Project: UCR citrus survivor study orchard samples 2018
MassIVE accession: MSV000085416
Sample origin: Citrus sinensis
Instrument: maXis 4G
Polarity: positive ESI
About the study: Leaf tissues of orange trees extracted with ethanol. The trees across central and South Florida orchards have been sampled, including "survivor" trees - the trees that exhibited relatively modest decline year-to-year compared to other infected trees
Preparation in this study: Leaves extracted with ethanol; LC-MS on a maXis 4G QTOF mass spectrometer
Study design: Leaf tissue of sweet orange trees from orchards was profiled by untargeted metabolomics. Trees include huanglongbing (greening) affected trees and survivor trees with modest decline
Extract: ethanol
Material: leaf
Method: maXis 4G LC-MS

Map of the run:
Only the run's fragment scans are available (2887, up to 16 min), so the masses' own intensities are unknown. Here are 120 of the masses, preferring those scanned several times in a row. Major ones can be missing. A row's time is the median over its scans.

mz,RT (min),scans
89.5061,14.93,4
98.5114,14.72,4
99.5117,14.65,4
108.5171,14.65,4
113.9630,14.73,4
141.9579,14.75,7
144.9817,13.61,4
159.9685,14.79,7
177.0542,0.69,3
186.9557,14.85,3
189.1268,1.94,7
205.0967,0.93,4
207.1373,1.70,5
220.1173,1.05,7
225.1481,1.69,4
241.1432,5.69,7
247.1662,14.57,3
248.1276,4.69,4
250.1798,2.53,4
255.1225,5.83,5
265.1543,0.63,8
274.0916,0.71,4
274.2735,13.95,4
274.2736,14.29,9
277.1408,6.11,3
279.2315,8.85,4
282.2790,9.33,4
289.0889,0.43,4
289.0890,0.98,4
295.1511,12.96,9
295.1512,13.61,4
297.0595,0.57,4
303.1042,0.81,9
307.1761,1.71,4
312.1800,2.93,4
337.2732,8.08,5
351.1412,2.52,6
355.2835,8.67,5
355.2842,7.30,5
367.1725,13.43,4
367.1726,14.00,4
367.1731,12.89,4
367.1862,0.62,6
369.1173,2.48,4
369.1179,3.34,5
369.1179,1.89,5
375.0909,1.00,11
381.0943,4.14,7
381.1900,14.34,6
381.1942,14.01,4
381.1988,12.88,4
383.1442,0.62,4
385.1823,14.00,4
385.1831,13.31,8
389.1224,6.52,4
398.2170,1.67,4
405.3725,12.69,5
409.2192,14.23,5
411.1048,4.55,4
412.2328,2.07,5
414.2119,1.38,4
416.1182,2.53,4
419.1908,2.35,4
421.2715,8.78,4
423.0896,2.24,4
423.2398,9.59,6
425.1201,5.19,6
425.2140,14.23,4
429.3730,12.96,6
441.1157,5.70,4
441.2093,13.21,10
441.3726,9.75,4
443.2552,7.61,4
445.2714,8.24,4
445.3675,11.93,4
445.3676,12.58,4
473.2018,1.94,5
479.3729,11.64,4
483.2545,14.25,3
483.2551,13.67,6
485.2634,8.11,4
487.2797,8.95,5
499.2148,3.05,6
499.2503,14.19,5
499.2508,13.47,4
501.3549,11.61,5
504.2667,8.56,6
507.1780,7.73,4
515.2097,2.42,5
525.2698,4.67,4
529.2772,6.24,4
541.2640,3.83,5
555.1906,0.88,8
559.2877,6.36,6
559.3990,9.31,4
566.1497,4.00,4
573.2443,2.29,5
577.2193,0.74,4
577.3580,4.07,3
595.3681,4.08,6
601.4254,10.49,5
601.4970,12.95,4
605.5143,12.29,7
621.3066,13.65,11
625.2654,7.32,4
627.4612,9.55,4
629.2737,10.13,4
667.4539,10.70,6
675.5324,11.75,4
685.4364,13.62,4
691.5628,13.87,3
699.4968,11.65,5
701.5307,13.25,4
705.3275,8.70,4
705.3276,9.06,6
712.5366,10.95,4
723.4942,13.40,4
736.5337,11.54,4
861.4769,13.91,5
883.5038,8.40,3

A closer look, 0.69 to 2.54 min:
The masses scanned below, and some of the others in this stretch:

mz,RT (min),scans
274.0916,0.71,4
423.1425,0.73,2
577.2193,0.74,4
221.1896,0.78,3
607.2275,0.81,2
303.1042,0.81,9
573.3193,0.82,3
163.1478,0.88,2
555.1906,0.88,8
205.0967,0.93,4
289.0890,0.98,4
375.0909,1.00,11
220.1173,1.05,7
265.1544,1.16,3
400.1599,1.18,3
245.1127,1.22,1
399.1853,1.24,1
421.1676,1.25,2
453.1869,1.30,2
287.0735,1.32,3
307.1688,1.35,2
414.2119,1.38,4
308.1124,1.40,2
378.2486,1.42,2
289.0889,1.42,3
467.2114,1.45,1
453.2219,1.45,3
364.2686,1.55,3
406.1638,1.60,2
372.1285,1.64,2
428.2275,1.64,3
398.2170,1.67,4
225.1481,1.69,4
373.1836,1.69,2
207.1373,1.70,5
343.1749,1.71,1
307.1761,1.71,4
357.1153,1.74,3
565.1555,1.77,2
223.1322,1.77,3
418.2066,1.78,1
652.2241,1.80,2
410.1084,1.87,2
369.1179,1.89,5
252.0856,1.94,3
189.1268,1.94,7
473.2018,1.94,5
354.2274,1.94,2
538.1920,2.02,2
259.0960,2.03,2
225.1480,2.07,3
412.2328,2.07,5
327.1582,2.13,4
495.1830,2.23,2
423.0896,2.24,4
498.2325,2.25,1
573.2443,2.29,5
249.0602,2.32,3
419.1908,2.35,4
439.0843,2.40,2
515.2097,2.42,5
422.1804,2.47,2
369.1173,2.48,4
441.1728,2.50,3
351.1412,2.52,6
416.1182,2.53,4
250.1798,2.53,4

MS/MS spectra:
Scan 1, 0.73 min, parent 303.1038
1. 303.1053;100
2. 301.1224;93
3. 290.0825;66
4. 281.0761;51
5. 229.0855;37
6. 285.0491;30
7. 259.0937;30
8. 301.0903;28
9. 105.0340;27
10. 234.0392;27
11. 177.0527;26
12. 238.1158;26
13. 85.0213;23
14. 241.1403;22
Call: Tentative composition C11H20NaO8+. May be an in-source fragment. Much of the strong signal is not assigned to this ion.

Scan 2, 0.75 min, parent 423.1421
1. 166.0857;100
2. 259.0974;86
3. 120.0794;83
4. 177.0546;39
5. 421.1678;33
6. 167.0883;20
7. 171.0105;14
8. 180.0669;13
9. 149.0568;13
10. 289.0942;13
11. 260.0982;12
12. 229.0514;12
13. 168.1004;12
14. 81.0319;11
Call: Low-mass fragments fit 120.0794 C8H10N+. Often a marker: 120.0794 (phenylalanine immonium); isomers are possible. Formula: undetermined. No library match.

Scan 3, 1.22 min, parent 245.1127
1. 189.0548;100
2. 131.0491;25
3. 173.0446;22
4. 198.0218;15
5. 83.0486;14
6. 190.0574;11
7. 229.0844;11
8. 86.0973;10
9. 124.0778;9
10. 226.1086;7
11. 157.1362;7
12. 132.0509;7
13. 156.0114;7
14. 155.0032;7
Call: Formula: undetermined. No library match.

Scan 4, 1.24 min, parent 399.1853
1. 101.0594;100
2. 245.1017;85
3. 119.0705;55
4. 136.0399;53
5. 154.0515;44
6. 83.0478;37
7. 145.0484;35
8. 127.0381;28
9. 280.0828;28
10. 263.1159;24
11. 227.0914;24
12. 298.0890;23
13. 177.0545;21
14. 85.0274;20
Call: Low-mass fragments fit 119.0705 C5H11O3+, 85.0274 C4H5O2+. Formula: undetermined. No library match.

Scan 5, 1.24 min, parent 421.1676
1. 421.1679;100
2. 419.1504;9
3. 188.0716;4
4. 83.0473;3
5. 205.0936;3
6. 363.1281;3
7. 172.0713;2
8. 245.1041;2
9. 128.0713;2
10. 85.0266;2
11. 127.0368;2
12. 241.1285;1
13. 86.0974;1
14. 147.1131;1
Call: Formula: undetermined. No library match.

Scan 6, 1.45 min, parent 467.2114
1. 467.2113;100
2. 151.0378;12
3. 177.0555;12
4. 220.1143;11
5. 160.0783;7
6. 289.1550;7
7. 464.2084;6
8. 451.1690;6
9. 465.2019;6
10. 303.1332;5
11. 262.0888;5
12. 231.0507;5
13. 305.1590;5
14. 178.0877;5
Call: Neutral losses: C6H10O5 to 305.1590. Formula: undetermined. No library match.

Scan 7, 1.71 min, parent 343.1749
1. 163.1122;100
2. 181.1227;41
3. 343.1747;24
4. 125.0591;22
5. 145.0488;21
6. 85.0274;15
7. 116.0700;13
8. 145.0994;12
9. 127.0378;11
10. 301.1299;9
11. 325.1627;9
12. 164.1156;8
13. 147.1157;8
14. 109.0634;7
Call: Neutral losses: C6H10O5 to 181.1227, C6H12O6 to 163.1122. Low-mass fragments fit 147.1157 C11H15+, 116.0700 C5H10NO2+, 85.0274 C4H5O2+. Formula: undetermined. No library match.

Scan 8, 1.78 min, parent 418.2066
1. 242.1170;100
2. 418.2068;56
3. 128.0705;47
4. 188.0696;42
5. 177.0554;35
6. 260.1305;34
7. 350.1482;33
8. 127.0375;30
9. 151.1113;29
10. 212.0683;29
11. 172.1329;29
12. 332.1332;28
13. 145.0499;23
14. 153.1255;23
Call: Low-mass fragments fit 172.1329 C9H18NO2+, 151.1113 C10H15O+, 128.0705 C6H10NO2+. Formula: undetermined. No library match.

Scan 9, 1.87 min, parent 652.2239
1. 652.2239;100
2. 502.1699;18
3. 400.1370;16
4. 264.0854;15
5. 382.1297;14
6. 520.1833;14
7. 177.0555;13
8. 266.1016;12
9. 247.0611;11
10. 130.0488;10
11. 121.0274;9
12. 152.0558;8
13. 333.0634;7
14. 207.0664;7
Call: C30H38NO15+; most likely C30H37NO15 as [M+H]+. No structure assigned. A better scan would help confirm this. Confidence 0.83.
Peak formulas, by exact mass: 652.2239 C30H38NO15+ (precursor); 502.1699 C25H28NO10+; 400.1370 C21H22NO7+; 333.0634 C9H17O13+; 266.1016 C13H16NO5+; 264.0854 C13H14NO5+; 247.0611 C16H9NO2+•; 207.0664 C14H9NO+•; 177.0555 C13H7N+•; 130.0488 C5H8NO3+; 121.0274 C7H5O2+

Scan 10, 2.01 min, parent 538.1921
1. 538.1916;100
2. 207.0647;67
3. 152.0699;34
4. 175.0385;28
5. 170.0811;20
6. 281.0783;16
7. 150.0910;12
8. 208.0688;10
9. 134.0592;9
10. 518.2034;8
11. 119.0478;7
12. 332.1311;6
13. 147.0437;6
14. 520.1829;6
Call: C25H32NO12+; most likely C25H31NO12 as [M+H]+. No structure assigned. Confidence 0.97.
Peak formulas, by exact mass: 538.1916 C25H32NO12+ (precursor); 332.1311 C14H22NO8+; 281.0783 C17H13O4+; 207.0647 C11H11O4+; 175.0385 C10H7O3+; 170.0811 C8H12NO3+; 152.0699 C8H10NO2+; 150.0910 C9H12NO+; 147.0437 C9H7O2+; 134.0592 C8H8NO+; 119.0478 C8H7O+
Ranked candidates for C25H31NO12 [M+H]+: COc1cc(C=CC(=O)OCC2OC(OCc3cnc(C)c(O)c3CO)C(O)C(O)C2O)cc(OC)c1O (in silico), p=18%; not listed, p=82%

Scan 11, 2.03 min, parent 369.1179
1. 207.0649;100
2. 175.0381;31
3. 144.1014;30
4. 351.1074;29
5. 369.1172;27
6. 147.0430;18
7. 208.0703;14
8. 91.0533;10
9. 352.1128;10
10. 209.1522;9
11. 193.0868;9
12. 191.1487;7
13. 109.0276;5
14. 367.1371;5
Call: Composition C17H21O9+; not identified further. Confidence 0.98.
Peak formulas, by exact mass: 369.1172 C17H21O9+ (precursor); 351.1074 C17H19O8+; 207.0649 C11H11O4+; 175.0381 C10H7O3+; 147.0430 C9H7O2+; 109.0276 C6H5O2+; 91.0533 C7H7+

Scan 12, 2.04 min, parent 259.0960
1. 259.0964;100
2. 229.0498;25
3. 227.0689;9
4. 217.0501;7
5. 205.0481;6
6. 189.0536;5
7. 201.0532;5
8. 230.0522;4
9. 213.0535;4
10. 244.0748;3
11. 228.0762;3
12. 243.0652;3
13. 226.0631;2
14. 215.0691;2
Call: Composition C15H15O4+; not identified further. Confidence 1.00. Likely class: Coumarins and derivatives. May be an in-source fragment.
Peak formulas, by exact mass: 259.0964 C15H15O4+ (precursor); 243.0652 C14H11O4+; 229.0498 C13H9O4+; 228.0762 C14H12O3+•; 227.0689 C14H11O3+; 215.0691 C13H11O3+; 213.0535 C13H9O3+; 205.0481 C11H9O4+; 201.0532 C12H9O3+; 189.0536 C11H9O3+

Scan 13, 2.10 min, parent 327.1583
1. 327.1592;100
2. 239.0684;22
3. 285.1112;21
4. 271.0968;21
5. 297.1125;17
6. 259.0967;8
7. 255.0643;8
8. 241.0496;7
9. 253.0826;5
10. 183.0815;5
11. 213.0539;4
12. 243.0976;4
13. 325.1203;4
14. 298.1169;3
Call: Composition C20H23O4+; not identified further. Confidence 1.00.
Peak formulas, by exact mass: 327.1592 C20H23O4+ (precursor); 297.1125 C18H17O4+; 285.1112 C17H17O4+; 271.0968 C16H15O4+; 259.0967 C15H15O4+; 255.0643 C15H11O4+; 241.0496 C14H9O4+; 239.0684 C15H11O3+; 213.0539 C13H9O3+

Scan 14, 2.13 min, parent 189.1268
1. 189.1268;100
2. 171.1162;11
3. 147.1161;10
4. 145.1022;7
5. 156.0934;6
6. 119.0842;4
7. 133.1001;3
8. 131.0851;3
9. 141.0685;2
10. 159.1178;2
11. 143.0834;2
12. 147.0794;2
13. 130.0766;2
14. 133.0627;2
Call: Composition C13H17O+; not identified further. Confidence 1.00.
Peak formulas, by exact mass: 189.1268 C13H17O+ (precursor); 171.1162 C13H15+; 156.0934 C12H12+•; 147.1161 C11H15+; 147.0794 C10H11O+; 141.0685 C11H9+; 133.1001 C10H13+; 131.0851 C10H11+; 130.0766 C10H10+•; 119.0842 C9H11+

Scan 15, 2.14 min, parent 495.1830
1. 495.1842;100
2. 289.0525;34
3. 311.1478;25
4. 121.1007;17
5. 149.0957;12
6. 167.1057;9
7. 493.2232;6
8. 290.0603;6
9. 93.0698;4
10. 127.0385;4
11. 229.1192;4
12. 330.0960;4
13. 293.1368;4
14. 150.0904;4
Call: C22H32NaO11+; most likely C22H32O11 as [M+Na]+. No structure assigned. Confidence 0.96.
Peak formulas, by exact mass: 495.1842 C22H32NaO11+ (precursor); 311.1478 C16H23O6+; 293.1368 C16H21O5+; 229.1192 C13H18NaO2+; 167.1057 C10H15O2+; 149.0957 C10H13O+; 127.0385 C6H7O3+; 121.1007 C9H13+; 93.0698 C7H9+

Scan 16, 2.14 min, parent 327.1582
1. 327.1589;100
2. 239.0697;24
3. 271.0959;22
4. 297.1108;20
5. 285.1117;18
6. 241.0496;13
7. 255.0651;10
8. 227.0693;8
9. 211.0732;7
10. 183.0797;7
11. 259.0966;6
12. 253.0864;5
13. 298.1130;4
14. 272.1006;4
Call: C20H23O4+; most likely C20H22O4 as [M+H]+. No structure assigned. Confidence 0.97.
Peak formulas, by exact mass: 327.1589 C20H23O4+ (precursor); 297.1108 C18H17O4+; 285.1117 C17H17O4+; 271.0959 C16H15O4+; 259.0966 C15H15O4+; 255.0651 C15H11O4+; 241.0496 C14H9O4+; 239.0697 C15H11O3+; 227.0693 C14H11O3+; 211.0732 C14H11O2+; 183.0797 C13H11O+
Ranked candidates for C20H22O4 [M+H]+: Dentatin, C=CC(C)(C)c1c2c(c(OC)c3ccc(=O)oc13)C=CC(C)(C)O2, p=29%; C=CC(C)(C)c1c(OC)c2c(c3ccc(=O)oc13)OC(C)(C)C=C2, p=17%; not listed, p=54%

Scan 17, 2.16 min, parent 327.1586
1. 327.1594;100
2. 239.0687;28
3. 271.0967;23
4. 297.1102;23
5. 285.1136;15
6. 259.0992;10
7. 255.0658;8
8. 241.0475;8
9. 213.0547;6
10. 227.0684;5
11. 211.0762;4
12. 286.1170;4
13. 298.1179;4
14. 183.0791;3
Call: C20H23O4+; most likely C20H22O4 as [M+H]+. No structure assigned. Confidence 0.97.
Peak formulas, by exact mass: 327.1594 C20H23O4+ (precursor); 298.1179 C18H18O4+•; 297.1102 C18H17O4+; 271.0967 C16H15O4+; 241.0475 C14H9O4+; 239.0687 C15H11O3+; 227.0684 C14H11O3+; 213.0547 C13H9O3+; 183.0791 C13H11O+
Ranked candidates for C20H22O4 [M+H]+: Dentatin, C=CC(C)(C)c1c2c(c(OC)c3ccc(=O)oc13)C=CC(C)(C)O2, p=29%; C=CC(C)(C)c1c(OC)c2c(c3ccc(=O)oc13)OC(C)(C)C=C2, p=17%; not listed, p=54%

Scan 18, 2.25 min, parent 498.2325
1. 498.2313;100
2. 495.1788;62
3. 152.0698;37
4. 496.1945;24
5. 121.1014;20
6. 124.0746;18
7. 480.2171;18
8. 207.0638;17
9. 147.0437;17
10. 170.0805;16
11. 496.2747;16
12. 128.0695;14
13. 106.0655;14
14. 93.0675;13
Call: Tentative composition C24H36NO10+. A better scan would help confirm this. Confidence 0.72.
Peak formulas, by exact mass: 498.2313 C24H36NO10+ (precursor); 480.2171 C24H34NO9+; 207.0638 C11H11O4+; 170.0805 C8H12NO3+; 152.0698 C8H10NO2+; 147.0437 C9H7O2+; 128.0695 C6H10NO2+; 124.0746 C7H10NO+; 121.1014 C9H13+; 106.0655 C7H8N+
Ranked candidates for C24H32O10 [M+NH4]+: Acevaltrate, CC(=O)OCC1=COC(OC(=O)CC(C)C)C2C1=CC(OC(=O)CC(C)(C)OC(C)=O)C21CO1, p=16%; not listed, p=84%

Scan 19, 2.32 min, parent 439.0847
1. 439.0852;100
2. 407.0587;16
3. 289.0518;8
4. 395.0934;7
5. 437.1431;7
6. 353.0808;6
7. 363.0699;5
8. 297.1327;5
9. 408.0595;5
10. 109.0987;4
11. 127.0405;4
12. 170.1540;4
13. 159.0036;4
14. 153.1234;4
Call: Tentative composition C17H20NaO12+. A better scan would help confirm this. Confidence 0.81.
Peak formulas, by exact mass: 439.0852 C17H20NaO12+ (precursor); 407.0587 C16H16NaO11+; 395.0934 C16H20NaO10+; 363.0699 C17H15O9+; 353.0808 C14H18NaO9+; 289.0518 C9H14NaO9+; 159.0036 C7H4NaO3+

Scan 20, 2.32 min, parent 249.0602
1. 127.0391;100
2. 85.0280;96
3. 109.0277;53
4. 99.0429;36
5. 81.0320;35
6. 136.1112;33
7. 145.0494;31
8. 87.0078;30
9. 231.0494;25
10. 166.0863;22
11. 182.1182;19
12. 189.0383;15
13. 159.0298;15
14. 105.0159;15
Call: Composition C9H13O8+; not identified further. Confidence 0.96.
Peak formulas, by exact mass: 231.0494 C9H11O7+; 189.0383 C7H9O6+; 145.0494 C6H9O4+; 127.0391 C6H7O3+; 109.0277 C6H5O2+; 99.0429 C5H7O2+; 87.0078 C3H3O3+; 85.0280 C4H5O2+; 81.0320 C5H5O+

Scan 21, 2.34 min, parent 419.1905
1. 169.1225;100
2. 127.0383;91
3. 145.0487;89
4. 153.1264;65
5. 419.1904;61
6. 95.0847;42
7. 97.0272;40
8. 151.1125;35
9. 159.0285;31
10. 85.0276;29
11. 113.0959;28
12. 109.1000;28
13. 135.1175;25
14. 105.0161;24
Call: C19H31O10+; most likely C19H30O10 as [M+H]+. No structure assigned. A better scan would help confirm this. Confidence 0.71.
Peak formulas, by exact mass: 419.1904 C19H31O10+ (precursor); 169.1225 C10H17O2+; 159.0285 C6H7O5+; 153.1264 C10H17O+; 145.0487 C6H9O4+; 127.0383 C6H7O3+; 113.0959 C7H13O+; 109.1000 C8H13+; 97.0272 C5H5O2+; 95.0847 C7H11+; 85.0276 C4H5O2+

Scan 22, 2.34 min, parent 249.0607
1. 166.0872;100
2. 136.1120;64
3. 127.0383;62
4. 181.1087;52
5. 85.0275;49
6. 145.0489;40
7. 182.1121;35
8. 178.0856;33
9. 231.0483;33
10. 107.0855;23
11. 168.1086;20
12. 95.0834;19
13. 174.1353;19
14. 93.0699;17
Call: Tentative composition C9H13O8+. Much of the strong signal is not assigned to this ion.

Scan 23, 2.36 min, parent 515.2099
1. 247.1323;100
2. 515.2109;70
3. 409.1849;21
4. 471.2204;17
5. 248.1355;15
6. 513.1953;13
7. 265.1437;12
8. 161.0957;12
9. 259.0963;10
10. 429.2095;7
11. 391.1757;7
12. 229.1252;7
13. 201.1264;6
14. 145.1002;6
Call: Tentative composition C22H36NaO12+. Confidence 0.51.
Peak formulas, by exact mass: 515.2109 C22H36NaO12+ (precursor); 471.2204 C21H36NaO10+; 409.1849 C21H29O8+; 265.1437 C15H21O4+; 259.0963 C15H15O4+; 247.1323 C15H19O3+; 201.1264 C14H17O+; 161.0957 C11H13O+; 145.1002 C11H13+

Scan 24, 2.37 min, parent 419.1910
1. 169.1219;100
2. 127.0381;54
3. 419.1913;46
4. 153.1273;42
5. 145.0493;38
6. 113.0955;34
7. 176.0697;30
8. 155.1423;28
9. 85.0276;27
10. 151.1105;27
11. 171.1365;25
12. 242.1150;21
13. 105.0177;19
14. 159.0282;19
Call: Tentative composition C19H31O10+. A better scan would help confirm this. Confidence 0.72.
Peak formulas, by exact mass: 419.1913 C19H31O10+ (precursor); 242.1150 C12H18O5+•; 171.1365 C10H19O2+; 169.1219 C10H17O2+; 159.0282 C6H7O5+; 155.1423 C10H19O+; 153.1273 C10H17O+; 151.1105 C10H15O+; 145.0493 C6H9O4+; 127.0381 C6H7O3+; 113.0955 C7H13O+; 105.0177 C3H5O4+; 85.0276 C4H5O2+

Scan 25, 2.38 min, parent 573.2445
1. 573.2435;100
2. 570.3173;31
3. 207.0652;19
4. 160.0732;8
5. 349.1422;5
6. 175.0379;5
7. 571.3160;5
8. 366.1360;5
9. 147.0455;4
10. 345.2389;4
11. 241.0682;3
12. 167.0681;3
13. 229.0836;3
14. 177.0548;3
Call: Tentative composition C29H37N2O10+. A better scan would help confirm this. Confidence 0.73.
Peak formulas, by exact mass: 573.2435 C29H37N2O10+ (precursor); 366.1360 C14H24NO10+; 349.1422 C22H21O4+; 345.2389 C22H33O3+; 241.0682 C11H13O6+; 229.0836 C14H13O3+; 207.0652 C11H11O4+; 177.0548 C10H9O3+; 175.0379 C10H7O3+

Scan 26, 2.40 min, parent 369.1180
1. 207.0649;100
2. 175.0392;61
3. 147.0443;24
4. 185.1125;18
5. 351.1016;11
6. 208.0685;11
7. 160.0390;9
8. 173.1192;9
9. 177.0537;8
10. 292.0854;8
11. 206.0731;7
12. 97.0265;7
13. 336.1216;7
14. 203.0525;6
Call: C17H21O9+; most likely C17H20O9 as [M+H]+. No structure assigned. Confidence 0.84.
Peak formulas, by exact mass: 207.0649 C11H11O4+; 177.0537 C10H9O3+; 175.0392 C10H7O3+; 147.0443 C9H7O2+

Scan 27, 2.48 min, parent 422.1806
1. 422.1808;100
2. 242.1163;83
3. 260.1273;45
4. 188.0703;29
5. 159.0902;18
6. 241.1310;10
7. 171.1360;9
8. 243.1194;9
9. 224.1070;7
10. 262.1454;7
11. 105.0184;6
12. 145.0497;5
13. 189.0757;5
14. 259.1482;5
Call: C21H28NO8+; most likely C21H27NO8 as [M+H]+. No structure assigned. Confidence 0.93.
Peak formulas, by exact mass: 422.1808 C21H28NO8+ (precursor); 260.1273 C15H18NO3+; 259.1482 C20H19+; 242.1163 C15H16NO2+; 241.1310 C12H19NO4+•; 224.1070 C15H14NO+; 188.0703 C11H10NO2+; 171.1360 C10H19O2+; 145.0497 C6H9O4+; 105.0184 C3H5O4+

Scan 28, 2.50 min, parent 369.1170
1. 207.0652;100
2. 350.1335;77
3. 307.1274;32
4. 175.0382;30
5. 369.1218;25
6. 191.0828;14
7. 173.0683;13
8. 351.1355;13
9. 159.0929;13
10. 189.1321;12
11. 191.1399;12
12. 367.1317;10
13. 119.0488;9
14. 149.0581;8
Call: C17H21O9+; most likely C17H20O9 as [M+H]+. No structure assigned. Much of the strong signal is not assigned to this ion.

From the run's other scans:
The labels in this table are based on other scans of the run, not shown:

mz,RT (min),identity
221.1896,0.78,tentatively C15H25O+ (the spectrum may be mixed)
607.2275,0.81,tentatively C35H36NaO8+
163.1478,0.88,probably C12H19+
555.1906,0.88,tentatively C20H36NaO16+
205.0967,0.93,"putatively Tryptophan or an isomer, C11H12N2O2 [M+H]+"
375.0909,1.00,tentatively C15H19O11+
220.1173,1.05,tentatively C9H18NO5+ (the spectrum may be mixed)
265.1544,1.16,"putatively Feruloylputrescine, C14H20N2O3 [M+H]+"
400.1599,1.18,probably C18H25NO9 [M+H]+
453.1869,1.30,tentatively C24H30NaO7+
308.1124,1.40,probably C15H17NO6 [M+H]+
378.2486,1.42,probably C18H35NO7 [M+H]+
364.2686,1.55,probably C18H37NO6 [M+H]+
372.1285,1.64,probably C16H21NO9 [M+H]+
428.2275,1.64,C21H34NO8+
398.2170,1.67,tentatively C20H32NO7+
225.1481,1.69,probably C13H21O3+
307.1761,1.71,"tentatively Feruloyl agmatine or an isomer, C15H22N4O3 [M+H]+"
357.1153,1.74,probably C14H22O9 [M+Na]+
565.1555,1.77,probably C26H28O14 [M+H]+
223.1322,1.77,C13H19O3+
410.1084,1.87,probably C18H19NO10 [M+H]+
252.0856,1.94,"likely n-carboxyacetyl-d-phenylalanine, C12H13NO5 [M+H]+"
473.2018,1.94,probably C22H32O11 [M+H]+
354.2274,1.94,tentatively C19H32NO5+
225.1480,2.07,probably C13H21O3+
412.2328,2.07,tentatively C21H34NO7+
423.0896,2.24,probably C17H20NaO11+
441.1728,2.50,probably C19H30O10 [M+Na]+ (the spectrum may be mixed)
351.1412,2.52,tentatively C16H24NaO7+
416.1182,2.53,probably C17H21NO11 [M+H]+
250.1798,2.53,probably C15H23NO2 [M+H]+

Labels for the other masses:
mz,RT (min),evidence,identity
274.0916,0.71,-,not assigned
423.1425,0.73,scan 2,not assigned
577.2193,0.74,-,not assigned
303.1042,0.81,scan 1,tentatively C11H20NaO8+ (the spectrum may be mixed)
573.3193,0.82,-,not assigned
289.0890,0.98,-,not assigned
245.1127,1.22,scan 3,not assigned
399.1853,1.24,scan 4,not assigned
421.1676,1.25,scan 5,not assigned
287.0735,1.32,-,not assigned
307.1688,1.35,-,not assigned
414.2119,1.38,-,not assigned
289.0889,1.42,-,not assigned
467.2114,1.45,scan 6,not assigned
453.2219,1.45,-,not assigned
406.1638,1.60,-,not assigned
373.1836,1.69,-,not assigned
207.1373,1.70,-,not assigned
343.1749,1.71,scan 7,not assigned
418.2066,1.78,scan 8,not assigned
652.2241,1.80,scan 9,probably C30H37NO15 [M+H]+
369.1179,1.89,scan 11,C17H21O9+
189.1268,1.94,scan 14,C13H17O+
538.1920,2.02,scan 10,probably C25H31NO12 [M+H]+
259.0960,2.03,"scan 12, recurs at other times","C15H15O4+ (perhaps background, or a peak's tail)"
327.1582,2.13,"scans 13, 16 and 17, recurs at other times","probably C20H22O4 [M+H]+ (perhaps background, or a peak's tail)"
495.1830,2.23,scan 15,probably C22H32O11 [M+Na]+
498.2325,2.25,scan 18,tentatively C24H36NO10+
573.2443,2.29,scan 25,tentatively C29H37N2O10+
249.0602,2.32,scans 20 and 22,C9H13O8+
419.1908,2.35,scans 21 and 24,probably C19H30O10 [M+H]+
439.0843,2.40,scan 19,tentatively C17H20NaO12+
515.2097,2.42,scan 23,tentatively C22H36NaO12+
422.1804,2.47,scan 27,probably C21H27NO8 [M+H]+
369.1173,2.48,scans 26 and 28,probably C17H20O9 [M+H]+